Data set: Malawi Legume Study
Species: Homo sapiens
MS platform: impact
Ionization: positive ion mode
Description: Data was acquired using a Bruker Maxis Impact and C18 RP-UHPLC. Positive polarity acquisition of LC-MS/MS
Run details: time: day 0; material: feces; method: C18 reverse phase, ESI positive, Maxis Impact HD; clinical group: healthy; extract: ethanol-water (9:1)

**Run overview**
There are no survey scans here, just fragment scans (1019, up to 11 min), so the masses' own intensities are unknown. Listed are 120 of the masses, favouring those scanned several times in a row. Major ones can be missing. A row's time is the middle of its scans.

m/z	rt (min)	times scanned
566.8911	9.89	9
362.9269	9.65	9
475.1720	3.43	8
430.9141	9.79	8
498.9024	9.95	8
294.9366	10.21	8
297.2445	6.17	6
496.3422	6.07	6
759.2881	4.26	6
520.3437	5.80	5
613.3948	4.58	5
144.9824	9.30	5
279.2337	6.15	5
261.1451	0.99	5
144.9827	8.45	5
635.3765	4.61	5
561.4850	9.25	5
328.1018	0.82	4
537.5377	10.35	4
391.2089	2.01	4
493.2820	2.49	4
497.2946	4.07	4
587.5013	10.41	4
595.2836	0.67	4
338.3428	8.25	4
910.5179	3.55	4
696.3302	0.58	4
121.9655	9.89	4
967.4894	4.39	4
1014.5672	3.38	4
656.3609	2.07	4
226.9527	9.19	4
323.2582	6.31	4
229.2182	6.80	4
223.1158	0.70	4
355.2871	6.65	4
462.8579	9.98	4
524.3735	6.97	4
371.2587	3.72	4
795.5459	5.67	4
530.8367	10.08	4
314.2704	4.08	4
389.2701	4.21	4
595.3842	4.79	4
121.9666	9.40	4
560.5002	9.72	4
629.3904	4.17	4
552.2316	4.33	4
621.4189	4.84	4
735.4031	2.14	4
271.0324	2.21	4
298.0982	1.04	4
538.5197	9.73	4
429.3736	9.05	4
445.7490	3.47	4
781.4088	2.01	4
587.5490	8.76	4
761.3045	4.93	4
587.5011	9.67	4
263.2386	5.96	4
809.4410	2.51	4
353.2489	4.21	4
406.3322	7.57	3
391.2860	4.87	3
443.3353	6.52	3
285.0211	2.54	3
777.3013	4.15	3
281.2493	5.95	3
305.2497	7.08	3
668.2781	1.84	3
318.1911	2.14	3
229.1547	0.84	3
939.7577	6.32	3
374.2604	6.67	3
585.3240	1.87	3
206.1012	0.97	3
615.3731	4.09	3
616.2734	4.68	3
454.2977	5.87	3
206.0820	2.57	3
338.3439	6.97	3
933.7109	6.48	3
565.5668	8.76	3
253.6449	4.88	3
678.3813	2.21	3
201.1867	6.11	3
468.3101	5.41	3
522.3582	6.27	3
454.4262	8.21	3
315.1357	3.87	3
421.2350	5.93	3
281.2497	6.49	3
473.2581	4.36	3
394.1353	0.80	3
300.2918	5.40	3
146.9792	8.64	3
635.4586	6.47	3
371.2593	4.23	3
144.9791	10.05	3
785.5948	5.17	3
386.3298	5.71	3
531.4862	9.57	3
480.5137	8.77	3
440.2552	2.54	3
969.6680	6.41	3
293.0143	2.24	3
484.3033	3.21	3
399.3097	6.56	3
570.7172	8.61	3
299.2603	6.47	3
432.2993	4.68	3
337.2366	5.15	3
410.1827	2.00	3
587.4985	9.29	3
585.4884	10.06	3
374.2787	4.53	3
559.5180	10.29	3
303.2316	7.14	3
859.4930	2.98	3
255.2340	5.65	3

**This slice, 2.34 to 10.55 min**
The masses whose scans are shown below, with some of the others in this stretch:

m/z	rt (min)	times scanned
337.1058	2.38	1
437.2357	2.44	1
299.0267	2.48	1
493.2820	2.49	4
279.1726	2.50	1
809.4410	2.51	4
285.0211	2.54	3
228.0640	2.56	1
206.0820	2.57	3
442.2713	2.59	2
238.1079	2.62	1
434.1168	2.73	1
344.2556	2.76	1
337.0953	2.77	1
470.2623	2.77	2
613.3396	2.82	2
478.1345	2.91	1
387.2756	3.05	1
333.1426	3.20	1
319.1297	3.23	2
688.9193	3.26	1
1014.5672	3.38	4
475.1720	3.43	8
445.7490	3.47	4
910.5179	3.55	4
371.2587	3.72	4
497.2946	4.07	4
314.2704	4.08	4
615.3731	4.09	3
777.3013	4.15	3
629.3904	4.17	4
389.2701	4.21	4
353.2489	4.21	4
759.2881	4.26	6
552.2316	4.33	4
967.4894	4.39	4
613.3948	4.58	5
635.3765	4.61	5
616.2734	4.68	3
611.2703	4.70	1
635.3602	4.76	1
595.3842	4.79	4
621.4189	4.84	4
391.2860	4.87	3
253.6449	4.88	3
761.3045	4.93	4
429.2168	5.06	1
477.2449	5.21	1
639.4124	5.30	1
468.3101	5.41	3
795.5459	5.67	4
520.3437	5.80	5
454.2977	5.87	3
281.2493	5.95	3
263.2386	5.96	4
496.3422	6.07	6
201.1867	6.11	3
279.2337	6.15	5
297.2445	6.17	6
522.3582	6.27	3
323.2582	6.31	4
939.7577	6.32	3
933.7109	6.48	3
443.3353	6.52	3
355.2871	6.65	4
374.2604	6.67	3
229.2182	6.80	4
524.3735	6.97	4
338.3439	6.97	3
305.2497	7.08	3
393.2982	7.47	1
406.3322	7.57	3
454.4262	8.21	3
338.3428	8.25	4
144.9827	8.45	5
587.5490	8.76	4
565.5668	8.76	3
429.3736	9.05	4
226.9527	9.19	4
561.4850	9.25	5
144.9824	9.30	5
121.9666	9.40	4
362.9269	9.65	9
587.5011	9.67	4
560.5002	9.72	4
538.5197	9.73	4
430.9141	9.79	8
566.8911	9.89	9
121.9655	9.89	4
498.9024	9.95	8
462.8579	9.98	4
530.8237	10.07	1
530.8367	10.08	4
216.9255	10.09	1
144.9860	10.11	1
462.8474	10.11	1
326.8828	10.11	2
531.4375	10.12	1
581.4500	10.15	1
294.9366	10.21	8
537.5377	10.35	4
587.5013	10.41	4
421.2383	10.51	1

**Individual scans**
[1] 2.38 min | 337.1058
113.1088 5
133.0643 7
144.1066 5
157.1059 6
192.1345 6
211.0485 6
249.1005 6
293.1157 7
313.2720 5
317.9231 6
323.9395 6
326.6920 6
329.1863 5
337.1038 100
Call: Ion formula probably C18H18NaO5+. Another ion of the same compound would help confirm this.

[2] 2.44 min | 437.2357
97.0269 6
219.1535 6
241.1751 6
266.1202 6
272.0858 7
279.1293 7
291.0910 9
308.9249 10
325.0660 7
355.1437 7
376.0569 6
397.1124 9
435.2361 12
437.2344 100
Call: The ion is C18H38NaO10+. Another ion of the same compound would help confirm this.

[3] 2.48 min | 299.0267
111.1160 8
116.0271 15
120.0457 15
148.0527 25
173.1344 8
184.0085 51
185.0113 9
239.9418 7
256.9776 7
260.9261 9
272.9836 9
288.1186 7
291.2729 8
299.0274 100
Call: Ion C10H11N4O3S2+, likely [M+H]+ of C10H10N4O3S2; structure open.

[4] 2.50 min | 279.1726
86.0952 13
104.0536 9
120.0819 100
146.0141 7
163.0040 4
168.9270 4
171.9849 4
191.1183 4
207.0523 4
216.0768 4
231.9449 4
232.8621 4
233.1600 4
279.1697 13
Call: Tentatively Phenylalanylisoleucine, CCC(C)C(NC(=O)C(N)Cc1ccccc1)C(=O)O or a related isomer (C15H22N2O3, [M+H]+). Class: Carboxylic acids and derivatives.
Peaks:
86.0952 = C5H12N+
120.0819 = C8H10N+
191.1183 = C11H15N2O+
279.1697 = C15H23N2O3+ precursor

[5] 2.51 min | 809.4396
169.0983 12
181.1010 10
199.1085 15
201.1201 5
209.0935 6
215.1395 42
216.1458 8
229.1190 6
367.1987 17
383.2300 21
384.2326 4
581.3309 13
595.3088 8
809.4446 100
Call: Ion formula probably C37H61N8O12+.
Peaks:
169.0983 = C8H13N2O2+
181.1010 = C14H13+
199.1085 = C9H15N2O3+
209.0935 = C10H13N2O3+
215.1395 = C10H19N2O3+
809.4446 = C37H61N8O12+ precursor

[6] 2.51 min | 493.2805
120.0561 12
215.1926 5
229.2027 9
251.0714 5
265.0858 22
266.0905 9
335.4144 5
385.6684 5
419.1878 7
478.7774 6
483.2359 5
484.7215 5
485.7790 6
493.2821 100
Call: Tentatively O=C1C2c3cc(ccc3OC2c2ccc(O)cc2)C2CC(O)=NCCCN1CCCCNCCCN2 or a related isomer (C28H36N4O4, [M+H]+). This scan alone may not settle the call.
Structure candidates for C28H36N4O4 [M+H]+, most likely first:
O=C1C2c3cc(ccc3OC2c2ccc(O)cc2)C2CC(O)=NCCCN1CCCCNCCCN2: 0.38
O=C1CC2NCCCNCCCCN(CCCN1)C(=O)C1c3c(cccc32)OC1c1ccc(O)cc1: 0.11
O=C1CC2NCCCNCCCCN(CCCN1)C(=O)C=Cc1ccc(O)c(c1)Oc1ccc2cc1: 0.05
not listed: 0.46
Peaks:
120.0561 = C6H6N3+
229.2027 = C11H25N4O+
251.0714 = C16H11O3+
265.0858 = C17H13O3+
493.2821 = C28H37N4O4+ precursor

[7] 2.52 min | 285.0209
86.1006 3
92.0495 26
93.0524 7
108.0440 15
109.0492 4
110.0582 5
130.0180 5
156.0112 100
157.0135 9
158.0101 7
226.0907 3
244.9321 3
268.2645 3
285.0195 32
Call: [M+H]+ of C10H9ClN4O2S, probably Sulfachloropyridazine, Nc1ccc(S(=O)(=O)Nc2ccc(Cl)nn2)cc1. Class: Benzene and substituted derivatives.
Structure candidates for C10H9ClN4O2S [M+H]+, most likely first:
Sulfachloropyridazine, Nc1ccc(S(=O)(=O)Nc2ccc(Cl)nn2)cc1: 0.88
Sulfaclozine, Nc1ccc(S(=O)(=O)Nc2cncc(Cl)n2)cc1: 0.04
not listed: 0.08
Peaks:
92.0495 = C6H6N+ (piece *c1ccc(N)cc1)
108.0440 = C6H6NO+
130.0180 = C4H5ClN3+ (piece *Nc1ccc(Cl)nn1)
156.0112 = C6H6NO2S+ (piece *S(=O)(=O)c1ccc(N)cc1)
285.0195 = C10H10ClN4O2S+ precursor

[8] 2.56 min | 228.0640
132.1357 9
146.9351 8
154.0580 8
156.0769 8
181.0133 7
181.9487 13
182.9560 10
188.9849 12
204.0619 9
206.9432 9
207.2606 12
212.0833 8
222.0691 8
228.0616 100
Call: The ion is C11H11NNaO3+. Another ion of the same compound would help confirm this.

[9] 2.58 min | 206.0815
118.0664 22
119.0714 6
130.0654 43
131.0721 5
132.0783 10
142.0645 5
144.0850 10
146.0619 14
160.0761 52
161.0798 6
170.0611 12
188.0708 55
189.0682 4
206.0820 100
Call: Level 2: Indolelactic acid | C11H11NO3 | [M+H]+ | C(=O)(O)C(O)Cc1c[nH]c2ccccc12. Belongs to Organoheterocyclic compounds / Indoles and derivatives.
Peaks:
118.0664 = C8H8N+ (piece *c1c[nH]c2ccccc12)
130.0654 = C9H8N+ indolylmethyl (quinolinium)
142.0645 = C10H8N+
146.0619 = C9H8NO+
160.0761 = C10H10NO+
170.0611 = C11H8NO+
188.0708 = C11H10NO2+
206.0820 = C11H12NO3+ precursor

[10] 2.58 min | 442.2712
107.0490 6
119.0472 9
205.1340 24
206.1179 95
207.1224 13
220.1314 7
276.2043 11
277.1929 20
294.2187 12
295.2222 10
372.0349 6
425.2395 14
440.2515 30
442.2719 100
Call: Ion C25H36N3O4+, likely [M+H]+ of C25H35N3O4; structure open. Class: Phenols.
Structure candidates for C25H35N3O4 [M+H]+, most likely first:
NCCCCN(CCCNC(=O)CCc1ccc(O)cc1)C(=O)CCc1ccc(O)cc1 (in silico): 0.11
O=C(CCc1ccc(O)cc1)NCCCCNCCCNC(=O)CCc1ccc(O)cc1 (in silico): 0.05
not listed: 0.84
Peaks:
107.0490 = C7H7O+
205.1340 = C12H17N2O+
206.1179 = C12H16NO2+
220.1314 = C8H18N3O4+
277.1929 = C16H25N2O2+
294.2187 = C16H28N3O2+
442.2719 = C25H36N3O4+ precursor

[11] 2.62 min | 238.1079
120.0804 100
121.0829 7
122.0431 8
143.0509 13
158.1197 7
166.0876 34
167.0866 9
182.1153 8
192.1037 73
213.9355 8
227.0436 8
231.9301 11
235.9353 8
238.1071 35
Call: Tentatively N-lactoyl-phenylalanine, CC(O)C(=O)NC(Cc1ccccc1)C(=O)O (C12H15NO4, [M+H]+). Class: Carboxylic acids and derivatives. This scan alone may not settle the call.
Structure candidates for C12H15NO4 [M+H]+, most likely first:
N-lactoyl-phenylalanine, CC(O)C(=O)NC(Cc1ccccc1)C(=O)O: 0.57
3-hydroxypropionyl phenylalanine, O=C(CCO)NC(Cc1ccccc1)C(=O)O: 0.06
not listed: 0.37
Peaks:
120.0804 = C8H10N+
143.0509 = C10H7O+
166.0876 = C9H12NO2+
192.1037 = C11H14NO2+
238.1071 = C12H16NO4+ precursor

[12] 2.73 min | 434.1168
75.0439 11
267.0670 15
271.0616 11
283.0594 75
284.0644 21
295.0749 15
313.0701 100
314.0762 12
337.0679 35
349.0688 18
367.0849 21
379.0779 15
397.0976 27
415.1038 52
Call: Reads as metal adduct ion.

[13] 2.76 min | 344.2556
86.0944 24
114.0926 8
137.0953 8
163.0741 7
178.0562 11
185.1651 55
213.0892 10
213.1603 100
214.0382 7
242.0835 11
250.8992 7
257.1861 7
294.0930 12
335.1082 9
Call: Ion C17H34N3O4+, likely [M+H]+ of C17H33N3O4; structure open. This scan alone may not settle the call.
Structure candidates for C17H33N3O4 [M+H]+, most likely first:
Ile-Val-Leu, CCC(C)C(N)C(=O)NC(C(=O)NC(CC(C)C)C(=O)O)C(C)C: 0.06
CCC(C)C(N)C(=O)N1CCCC1C(O)NC(C(=O)O)C(C)CC: 0.04
Leu-Val-Leu, CC(C)CC(N)C(=O)NC(C(=O)NC(CC(C)C)C(=O)O)C(C)C: 0.03
Val-Ile-Leu, CCC(C)C(NC(=O)C(N)C(C)C)C(=O)NC(CC(C)C)C(=O)O: 0.03
Leu-Val-Ile, CCC(C)C(NC(=O)C(NC(=O)C(N)CC(C)C)C(C)C)C(=O)O: 0.03
not listed: 0.81
Peaks:
114.0926 = C6H12NO+
185.1651 = C10H21N2O+
213.1603 = C11H21N2O2+
257.1861 = C13H25N2O3+

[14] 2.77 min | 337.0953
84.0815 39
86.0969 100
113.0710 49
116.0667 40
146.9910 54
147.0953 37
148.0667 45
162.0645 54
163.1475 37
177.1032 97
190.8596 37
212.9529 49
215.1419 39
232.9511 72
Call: Fragments with one fitting formula: 86.0969 C5H12N+, 84.0815 C5H10N+. No confident formula. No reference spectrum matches.

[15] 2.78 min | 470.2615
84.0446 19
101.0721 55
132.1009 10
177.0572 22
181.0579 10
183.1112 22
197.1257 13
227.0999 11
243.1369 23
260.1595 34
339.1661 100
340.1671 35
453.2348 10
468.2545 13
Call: Ion C26H36N3O5+, likely [M+H]+ of C26H35N3O5; structure open. This scan alone may not settle the call.
Structure candidates for C26H35N3O5 [M+H]+, most likely first:
COc1cc(C=CC(=O)NCCCCNCCCNC(=O)CCc2ccc(O)cc2)ccc1O (in silico): 0.11
COc1cc(C=CC(=O)NCCCNCCCCNC(=O)CCc2ccc(O)cc2)ccc1O (in silico): 0.06
not listed: 0.83
Peaks:
84.0446 = C4H6NO+
101.0721 = C4H9N2O+
132.1009 = C6H14NO2+
260.1595 = C11H22N3O4+

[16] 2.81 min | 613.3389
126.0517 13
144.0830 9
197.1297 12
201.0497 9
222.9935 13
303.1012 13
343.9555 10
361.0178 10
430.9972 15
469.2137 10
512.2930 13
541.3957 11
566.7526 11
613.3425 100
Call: Ion formula probably C26H54NaO14+. Another ion of the same compound would help confirm this.

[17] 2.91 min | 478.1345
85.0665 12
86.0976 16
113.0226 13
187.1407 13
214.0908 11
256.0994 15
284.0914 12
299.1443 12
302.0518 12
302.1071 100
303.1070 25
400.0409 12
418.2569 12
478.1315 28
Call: The ion is C22H24NO11+. This scan alone may not settle the call.

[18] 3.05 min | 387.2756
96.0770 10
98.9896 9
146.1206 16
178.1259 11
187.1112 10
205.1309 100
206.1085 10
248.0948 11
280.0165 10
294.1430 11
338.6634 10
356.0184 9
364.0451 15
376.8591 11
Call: The ion is C20H36N4NaO2+. This scan alone may not settle the call.
Peaks:
96.0770 = C4H11NNa+
205.1309 = C10H18N2NaO+

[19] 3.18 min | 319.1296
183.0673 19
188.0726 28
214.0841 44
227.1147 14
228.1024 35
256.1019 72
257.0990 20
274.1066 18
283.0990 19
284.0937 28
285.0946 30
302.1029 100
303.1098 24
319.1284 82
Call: Ion formula probably C16H19N2O5+. This scan alone may not settle the call.
Peaks:
183.0673 = C9H11O4+
188.0726 = C11H10NO2+
228.1024 = C14H14NO2+
274.1066 = C15H16NO4+
284.0937 = C16H14NO4+
302.1029 = C16H16NO5+
319.1284 = C16H19N2O5+ precursor

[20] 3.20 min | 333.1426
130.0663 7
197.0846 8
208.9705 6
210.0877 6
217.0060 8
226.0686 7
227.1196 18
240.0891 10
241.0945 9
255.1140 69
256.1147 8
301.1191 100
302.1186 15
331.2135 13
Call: Ion C17H21N2O5+, likely [M+H]+ of C17H20N2O5; structure open. This scan alone may not settle the call.
Peaks:
130.0663 = C9H8N+
227.1196 = C14H15N2O+
240.0891 = C11H14NO5+
255.1140 = C15H15N2O2+
301.1191 = C16H17N2O4+

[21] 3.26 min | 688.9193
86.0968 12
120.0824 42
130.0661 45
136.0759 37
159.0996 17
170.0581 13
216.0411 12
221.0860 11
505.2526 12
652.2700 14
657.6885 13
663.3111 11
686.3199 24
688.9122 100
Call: Fragments with one fitting formula: 130.0661 C9H8N+, 86.0968 C5H12N+. No confident formula. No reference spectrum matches.

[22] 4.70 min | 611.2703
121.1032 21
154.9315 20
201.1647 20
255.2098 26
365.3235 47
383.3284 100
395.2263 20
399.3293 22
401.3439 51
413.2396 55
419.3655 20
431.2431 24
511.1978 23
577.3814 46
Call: Fragments with one fitting formula: 121.1032 C9H13+. No confident formula. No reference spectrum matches.

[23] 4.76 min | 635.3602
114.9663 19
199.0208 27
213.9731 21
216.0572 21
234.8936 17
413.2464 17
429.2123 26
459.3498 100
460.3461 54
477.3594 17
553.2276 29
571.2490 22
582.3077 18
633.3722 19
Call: No confident formula. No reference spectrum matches.

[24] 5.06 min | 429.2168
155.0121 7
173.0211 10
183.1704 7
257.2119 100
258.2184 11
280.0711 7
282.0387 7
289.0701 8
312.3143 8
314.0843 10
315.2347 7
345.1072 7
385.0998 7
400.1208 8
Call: Ion formula probably C22H34KN2O4+. Another ion of the same compound would help confirm this.
Peaks:
173.0211 = C5H10KO4+
257.2119 = C15H29O3+
315.2347 = C21H31O2+

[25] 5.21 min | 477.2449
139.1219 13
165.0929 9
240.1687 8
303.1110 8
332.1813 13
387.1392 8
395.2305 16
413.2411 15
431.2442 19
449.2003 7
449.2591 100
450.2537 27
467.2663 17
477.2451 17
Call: No confident formula. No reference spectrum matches.

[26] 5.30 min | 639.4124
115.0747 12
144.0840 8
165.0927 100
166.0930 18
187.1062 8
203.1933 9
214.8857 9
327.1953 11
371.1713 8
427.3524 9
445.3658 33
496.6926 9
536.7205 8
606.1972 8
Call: Ion formula probably C35H59O10+.
Peaks:
115.0747 = C6H11O2+
165.0927 = C10H13O2+
327.1953 = C21H27O3+
371.1713 = C18H27O8+
445.3658 = C29H49O3+

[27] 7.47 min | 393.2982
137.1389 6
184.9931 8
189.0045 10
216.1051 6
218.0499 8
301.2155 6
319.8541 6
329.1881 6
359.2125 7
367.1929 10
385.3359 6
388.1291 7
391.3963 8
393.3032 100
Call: Ion formula probably C24H41O4+. This scan alone may not settle the call.

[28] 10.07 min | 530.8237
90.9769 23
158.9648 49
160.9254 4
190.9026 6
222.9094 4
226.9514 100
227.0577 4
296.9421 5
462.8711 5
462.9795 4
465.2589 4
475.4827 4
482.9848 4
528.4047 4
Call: Reads as inorganic or metal-containing ion.

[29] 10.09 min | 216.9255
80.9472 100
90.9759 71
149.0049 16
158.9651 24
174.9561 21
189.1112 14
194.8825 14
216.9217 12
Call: Likely salt cluster ion: C2O2ClF3Na3+. This scan alone may not settle the call.

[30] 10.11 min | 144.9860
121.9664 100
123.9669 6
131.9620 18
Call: Ion formula probably C5H2N2NaS+. Much of the strong signal is not assigned to this ion.

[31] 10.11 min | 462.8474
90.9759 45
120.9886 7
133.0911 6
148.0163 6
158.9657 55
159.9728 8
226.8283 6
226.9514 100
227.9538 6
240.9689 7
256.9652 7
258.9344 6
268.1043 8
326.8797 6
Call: Reads as inorganic or metal-containing ion.

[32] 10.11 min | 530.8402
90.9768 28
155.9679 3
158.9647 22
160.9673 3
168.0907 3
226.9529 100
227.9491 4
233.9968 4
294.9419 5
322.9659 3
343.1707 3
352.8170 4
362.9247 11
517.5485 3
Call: Reads as inorganic or metal-containing ion.

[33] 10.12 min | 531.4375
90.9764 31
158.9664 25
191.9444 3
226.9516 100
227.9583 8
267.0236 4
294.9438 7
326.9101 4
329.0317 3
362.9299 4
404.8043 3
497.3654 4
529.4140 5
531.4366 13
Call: Ion formula probably C32H60NaO4+. Another ion of the same compound would help confirm this. Much of the strong signal is not assigned to this ion.

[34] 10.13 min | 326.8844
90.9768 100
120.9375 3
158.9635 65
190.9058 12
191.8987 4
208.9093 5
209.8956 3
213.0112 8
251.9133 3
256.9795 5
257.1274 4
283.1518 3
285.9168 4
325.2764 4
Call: Reads as inorganic or metal-containing ion. This scan alone may not settle the call.

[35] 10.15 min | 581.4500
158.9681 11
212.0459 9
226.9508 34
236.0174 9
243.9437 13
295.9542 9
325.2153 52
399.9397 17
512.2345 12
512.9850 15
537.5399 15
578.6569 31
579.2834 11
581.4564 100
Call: Ion formula probably C36H62NaO4+. This scan alone may not settle the call.

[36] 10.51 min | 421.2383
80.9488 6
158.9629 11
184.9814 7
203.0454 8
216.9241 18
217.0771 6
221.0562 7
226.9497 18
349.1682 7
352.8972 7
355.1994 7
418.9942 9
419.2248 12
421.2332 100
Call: Ion formula probably C18H39NaO7P+. This scan alone may not settle the call.

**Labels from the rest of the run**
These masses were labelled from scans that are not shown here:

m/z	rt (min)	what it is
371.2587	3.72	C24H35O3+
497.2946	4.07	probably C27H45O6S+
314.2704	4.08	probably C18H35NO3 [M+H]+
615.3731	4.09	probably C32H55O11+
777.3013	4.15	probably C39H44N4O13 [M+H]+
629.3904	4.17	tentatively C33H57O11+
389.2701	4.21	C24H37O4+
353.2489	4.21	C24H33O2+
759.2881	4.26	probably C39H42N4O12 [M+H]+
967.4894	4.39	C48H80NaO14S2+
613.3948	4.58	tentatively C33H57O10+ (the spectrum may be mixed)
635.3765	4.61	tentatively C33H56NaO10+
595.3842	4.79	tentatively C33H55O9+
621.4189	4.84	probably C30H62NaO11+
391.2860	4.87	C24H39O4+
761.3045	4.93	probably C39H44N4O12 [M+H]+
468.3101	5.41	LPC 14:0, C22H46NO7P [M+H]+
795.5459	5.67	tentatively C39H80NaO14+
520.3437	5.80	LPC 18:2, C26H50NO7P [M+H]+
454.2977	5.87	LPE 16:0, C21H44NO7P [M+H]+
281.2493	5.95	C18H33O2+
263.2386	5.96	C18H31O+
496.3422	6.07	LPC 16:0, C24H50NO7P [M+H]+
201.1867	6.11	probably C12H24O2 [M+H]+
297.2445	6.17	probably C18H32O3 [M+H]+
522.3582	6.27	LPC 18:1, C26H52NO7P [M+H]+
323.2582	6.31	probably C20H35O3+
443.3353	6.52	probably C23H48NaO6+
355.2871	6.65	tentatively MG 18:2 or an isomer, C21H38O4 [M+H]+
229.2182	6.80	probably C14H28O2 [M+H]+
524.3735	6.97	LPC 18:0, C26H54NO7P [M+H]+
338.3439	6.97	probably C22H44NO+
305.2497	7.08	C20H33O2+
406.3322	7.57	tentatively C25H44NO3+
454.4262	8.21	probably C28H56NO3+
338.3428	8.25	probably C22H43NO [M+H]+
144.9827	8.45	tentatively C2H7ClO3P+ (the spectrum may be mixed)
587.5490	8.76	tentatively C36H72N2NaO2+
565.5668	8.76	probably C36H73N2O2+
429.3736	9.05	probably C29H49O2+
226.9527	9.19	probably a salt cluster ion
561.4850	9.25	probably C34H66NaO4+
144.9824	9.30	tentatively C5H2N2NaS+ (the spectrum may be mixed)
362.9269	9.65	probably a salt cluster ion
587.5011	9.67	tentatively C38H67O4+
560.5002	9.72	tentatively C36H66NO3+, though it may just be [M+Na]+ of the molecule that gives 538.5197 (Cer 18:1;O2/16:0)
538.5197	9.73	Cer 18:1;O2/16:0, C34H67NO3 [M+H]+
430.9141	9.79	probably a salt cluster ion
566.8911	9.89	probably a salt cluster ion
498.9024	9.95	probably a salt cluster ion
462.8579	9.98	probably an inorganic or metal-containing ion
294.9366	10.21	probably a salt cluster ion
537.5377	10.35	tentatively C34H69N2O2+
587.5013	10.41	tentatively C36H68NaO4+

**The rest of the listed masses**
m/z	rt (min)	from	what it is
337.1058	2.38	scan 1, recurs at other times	tentatively C18H18NaO5+ (perhaps background, or a peak's tail)
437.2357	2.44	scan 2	probably C18H38NaO10+
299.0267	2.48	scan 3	probably C10H10N4O3S2 [M+H]+
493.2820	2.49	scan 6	tentatively O=C1C2c3cc(ccc3OC2c2ccc(O)cc2)C2CC(O)=NCCCN1CCCCNCCCN2 or an isomer, C28H36N4O4 [M+H]+
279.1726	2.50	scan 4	tentatively Phenylalanylisoleucine or an isomer, C15H22N2O3 [M+H]+
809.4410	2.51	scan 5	tentatively C37H61N8O12+
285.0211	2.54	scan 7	likely Sulfachloropyridazine, C10H9ClN4O2S [M+H]+, often an added standard
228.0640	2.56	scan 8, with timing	probably [M+Na]+ of the molecule that gives 206.0820 (putatively Indolelactic acid)
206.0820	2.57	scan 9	putatively Indolelactic acid, C11H11NO3 [M+H]+
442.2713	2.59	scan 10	probably C25H35N3O4 [M+H]+
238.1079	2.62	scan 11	tentatively N-lactoyl-phenylalanine, C12H15NO4 [M+H]+
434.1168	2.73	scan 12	probably a metal adduct ion
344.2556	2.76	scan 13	probably C17H33N3O4 [M+H]+
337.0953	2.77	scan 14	unlabelled
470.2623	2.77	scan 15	probably C26H35N3O5 [M+H]+
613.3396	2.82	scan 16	tentatively C26H54NaO14+
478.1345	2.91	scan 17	probably C22H24NO11+
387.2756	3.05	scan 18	probably C20H36N4NaO2+
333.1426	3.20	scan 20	probably C17H20N2O5 [M+H]+
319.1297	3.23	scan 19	tentatively C16H19N2O5+
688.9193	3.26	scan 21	unlabelled
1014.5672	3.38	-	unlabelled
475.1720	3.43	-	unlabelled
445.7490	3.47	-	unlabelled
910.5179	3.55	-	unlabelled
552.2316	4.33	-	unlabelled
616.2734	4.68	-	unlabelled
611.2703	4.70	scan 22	unlabelled
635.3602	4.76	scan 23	unlabelled
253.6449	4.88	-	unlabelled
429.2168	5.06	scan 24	tentatively C22H34KN2O4+
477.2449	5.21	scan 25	unlabelled
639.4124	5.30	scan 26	tentatively C35H59O10+
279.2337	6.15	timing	probably [M+H-H2O]+ of the molecule that gives 297.2445 (C18H32O3)
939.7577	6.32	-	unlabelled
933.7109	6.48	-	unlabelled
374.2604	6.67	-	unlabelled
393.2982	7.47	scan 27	tentatively C24H41O4+
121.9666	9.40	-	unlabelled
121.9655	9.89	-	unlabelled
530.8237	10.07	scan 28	probably an inorganic or metal-containing ion
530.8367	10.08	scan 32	probably an inorganic or metal-containing ion
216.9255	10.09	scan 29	probably a salt cluster ion
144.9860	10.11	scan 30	tentatively C5H2N2NaS+ (the spectrum may be mixed)
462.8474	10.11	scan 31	probably an inorganic or metal-containing ion
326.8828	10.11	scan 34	probably an inorganic or metal-containing ion
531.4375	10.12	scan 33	tentatively C32H60NaO4+ (the spectrum may be mixed)
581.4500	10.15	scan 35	tentatively C36H62NaO4+
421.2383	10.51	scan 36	tentatively C18H39NaO7P+

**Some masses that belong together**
- At 2.57 min, 2 masses probably come from one molecule, putatively Indolelactic acid (C11H11NO3): 206.0820 [M+H]+ and 228.0640 [M+Na]+.
- At 6.17 min, 2 masses probably come from one molecule, C18H32O3: 297.2445 [M+H]+ and 279.2337 [M+H-H2O]+.